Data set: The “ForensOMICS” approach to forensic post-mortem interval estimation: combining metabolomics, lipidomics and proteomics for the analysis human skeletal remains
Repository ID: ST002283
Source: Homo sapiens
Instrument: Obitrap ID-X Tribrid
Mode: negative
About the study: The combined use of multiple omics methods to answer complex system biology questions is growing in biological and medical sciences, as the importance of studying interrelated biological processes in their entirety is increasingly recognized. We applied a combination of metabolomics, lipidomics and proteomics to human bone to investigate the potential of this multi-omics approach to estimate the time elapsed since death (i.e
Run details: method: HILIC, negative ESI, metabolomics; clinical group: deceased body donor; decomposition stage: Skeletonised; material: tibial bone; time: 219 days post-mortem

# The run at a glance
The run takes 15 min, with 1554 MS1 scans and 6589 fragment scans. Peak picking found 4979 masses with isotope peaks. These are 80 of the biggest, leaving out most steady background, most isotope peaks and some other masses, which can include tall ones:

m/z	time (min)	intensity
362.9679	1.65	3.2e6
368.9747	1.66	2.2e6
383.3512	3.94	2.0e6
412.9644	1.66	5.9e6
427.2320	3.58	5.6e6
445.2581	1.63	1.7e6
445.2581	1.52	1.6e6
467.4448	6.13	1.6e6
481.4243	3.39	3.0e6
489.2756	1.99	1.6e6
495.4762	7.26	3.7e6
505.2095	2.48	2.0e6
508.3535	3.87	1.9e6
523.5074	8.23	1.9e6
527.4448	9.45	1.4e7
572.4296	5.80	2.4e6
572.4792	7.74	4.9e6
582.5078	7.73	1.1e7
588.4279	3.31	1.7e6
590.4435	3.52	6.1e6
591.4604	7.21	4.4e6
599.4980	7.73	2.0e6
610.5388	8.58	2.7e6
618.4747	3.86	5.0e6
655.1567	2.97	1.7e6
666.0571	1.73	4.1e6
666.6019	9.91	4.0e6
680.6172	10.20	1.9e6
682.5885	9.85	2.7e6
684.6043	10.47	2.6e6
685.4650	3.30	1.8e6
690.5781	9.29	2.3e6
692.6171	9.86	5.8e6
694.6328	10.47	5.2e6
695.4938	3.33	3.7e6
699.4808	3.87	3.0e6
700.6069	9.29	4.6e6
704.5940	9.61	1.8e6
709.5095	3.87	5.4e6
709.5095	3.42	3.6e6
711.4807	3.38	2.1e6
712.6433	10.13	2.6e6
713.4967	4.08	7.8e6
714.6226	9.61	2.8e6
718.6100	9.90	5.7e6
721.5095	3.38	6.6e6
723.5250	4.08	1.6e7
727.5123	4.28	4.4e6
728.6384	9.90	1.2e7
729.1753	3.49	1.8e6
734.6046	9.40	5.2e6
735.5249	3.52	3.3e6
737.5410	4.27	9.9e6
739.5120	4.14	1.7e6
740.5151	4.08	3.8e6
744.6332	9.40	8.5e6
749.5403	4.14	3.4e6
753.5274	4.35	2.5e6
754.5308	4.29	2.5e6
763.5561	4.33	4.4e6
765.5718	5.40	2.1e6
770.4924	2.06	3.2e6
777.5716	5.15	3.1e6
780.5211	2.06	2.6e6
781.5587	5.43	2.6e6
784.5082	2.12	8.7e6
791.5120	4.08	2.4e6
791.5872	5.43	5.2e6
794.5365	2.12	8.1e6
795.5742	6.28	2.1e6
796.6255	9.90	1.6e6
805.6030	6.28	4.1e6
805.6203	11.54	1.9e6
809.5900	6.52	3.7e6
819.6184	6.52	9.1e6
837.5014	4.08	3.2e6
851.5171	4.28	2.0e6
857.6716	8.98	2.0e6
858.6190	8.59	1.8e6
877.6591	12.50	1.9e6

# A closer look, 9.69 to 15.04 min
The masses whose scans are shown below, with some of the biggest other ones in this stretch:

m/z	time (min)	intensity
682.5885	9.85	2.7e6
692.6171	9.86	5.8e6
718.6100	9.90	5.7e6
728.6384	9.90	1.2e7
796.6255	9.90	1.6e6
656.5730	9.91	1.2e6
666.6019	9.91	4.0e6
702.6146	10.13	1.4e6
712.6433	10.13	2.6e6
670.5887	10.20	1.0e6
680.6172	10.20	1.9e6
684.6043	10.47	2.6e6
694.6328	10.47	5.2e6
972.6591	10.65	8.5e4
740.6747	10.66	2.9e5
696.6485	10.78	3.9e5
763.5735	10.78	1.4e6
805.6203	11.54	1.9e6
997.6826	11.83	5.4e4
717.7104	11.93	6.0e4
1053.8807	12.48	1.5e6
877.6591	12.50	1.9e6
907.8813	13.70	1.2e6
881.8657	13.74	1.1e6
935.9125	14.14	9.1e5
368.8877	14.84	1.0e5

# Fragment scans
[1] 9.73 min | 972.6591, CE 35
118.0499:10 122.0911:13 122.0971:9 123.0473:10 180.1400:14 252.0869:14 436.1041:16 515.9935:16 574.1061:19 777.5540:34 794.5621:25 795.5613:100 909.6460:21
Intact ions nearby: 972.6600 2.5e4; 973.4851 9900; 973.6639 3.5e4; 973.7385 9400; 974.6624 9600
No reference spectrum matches. Formula: undetermined.

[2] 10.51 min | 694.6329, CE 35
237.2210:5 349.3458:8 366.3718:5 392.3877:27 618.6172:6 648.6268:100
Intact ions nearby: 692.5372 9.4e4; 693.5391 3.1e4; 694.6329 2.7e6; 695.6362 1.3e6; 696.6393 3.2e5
Ion formula C43H84NO5-; adduct and structure open. Confidence 1.00. Class: Sphingolipids.
Fragment ions: 237.2210 C16H29O-; 349.3458 C24H45O-; 366.3718 C24H48NO-; 392.3877 C26H50NO-; 618.6172 C41H80NO2-; 648.6268 C42H82NO3-

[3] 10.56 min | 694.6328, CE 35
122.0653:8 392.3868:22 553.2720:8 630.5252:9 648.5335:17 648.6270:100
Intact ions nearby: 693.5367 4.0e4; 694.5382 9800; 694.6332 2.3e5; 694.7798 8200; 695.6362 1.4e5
Ion formula C43H84NO5-; adduct and structure open. Confidence 1.00.
Fragment ions: 392.3868 C26H50NO-; 648.6270 C42H82NO3-

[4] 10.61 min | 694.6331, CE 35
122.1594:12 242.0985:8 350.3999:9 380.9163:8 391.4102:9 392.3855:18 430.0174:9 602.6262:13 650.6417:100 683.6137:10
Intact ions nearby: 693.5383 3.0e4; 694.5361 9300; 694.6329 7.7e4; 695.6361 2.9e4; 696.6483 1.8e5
Ion formula C43H84NO5-; adduct and structure open. Confidence 0.97. Class: Sphingolipids.
Fragment ions: 392.3855 C26H50NO-; 602.6262 C41H80NO-; 650.6417 C42H84NO3-

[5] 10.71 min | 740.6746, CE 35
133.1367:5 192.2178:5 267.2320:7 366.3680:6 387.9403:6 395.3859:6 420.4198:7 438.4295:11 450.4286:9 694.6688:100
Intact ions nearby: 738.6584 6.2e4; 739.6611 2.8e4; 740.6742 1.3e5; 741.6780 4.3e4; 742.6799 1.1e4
Ion formula C45H90NO6-; adduct and structure open. Confidence 1.00. Class: Sphingolipids.
Fragment ions: 267.2320 C17H31O2-; 395.3859 C26H51O2-; 420.4198 C28H54NO-; 438.4295 C28H56NO2-; 450.4286 C29H56NO2-; 694.6688 C44H88NO4-

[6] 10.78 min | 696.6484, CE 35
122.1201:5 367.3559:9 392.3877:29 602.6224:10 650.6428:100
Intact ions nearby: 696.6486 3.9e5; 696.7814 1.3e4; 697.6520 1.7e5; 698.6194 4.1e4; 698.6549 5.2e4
Ion formula C43H86NO5-; adduct and structure open. Confidence 1.00. Class: Sphingolipids.
Fragment ions: 367.3559 C24H47O2-; 392.3877 C26H50NO-; 602.6224 C41H80NO-; 650.6428 C42H84NO3-

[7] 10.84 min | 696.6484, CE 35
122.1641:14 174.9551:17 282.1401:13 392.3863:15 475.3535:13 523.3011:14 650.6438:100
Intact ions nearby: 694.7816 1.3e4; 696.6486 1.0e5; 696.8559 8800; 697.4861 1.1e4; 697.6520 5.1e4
Ion formula C43H86NO5-; adduct and structure open. Confidence 1.00. Class: Sphingolipids.
Fragment ions: 392.3863 C26H50NO-; 650.6438 C42H84NO3-

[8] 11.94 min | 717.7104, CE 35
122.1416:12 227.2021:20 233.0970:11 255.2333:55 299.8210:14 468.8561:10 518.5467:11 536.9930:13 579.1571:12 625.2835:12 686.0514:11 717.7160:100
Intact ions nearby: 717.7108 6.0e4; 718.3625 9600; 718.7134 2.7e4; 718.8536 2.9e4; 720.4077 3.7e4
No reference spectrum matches. Ranked ion formulas (unconfirmed): C48H93O3- 0.36.

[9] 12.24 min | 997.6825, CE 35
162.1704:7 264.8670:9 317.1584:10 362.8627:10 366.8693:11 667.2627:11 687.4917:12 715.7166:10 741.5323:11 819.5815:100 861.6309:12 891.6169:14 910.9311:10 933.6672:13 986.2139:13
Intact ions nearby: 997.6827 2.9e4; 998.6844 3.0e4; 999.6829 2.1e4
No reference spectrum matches. Formula: undetermined. Neutral losses: CH2O2 + H2O to 933.6672.

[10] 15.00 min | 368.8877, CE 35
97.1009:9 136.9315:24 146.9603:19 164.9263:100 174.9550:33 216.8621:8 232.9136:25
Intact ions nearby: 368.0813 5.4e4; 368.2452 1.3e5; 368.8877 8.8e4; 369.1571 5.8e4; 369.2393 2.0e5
Reads as inorganic or metal-containing ion. Confidence 0.80. The spectrum may be mixed.

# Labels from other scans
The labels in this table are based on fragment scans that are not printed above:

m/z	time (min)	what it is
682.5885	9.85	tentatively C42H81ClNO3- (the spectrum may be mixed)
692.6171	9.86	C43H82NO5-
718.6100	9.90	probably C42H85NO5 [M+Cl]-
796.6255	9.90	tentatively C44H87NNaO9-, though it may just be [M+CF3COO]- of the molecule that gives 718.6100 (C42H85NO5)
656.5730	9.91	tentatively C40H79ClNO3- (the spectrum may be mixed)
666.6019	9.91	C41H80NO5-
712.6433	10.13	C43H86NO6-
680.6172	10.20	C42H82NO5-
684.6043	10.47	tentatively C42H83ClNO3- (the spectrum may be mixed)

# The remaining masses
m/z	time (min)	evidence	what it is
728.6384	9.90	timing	probably [M+HCOO]- of the molecule that gives 718.6100 (C42H85NO5)
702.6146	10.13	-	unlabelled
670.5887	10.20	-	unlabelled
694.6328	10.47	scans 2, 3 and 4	C43H84NO5-
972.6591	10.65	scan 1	unlabelled
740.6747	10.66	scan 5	C45H90NO6-
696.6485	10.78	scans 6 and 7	C43H86NO5-
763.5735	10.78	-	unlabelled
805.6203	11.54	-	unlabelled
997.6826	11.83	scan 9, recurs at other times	unlabelled (perhaps background, or a peak's tail)
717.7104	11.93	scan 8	unlabelled
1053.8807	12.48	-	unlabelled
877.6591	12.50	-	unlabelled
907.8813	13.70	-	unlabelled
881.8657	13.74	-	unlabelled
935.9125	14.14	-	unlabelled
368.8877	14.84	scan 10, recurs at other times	probably an inorganic or metal-containing ion (perhaps background, or a peak's tail)

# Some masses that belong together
- At 9.90 min, 2 masses probably come from one molecule, C42H85NO5: 718.6100 [M+Cl]- and 728.6384 [M+HCOO]-.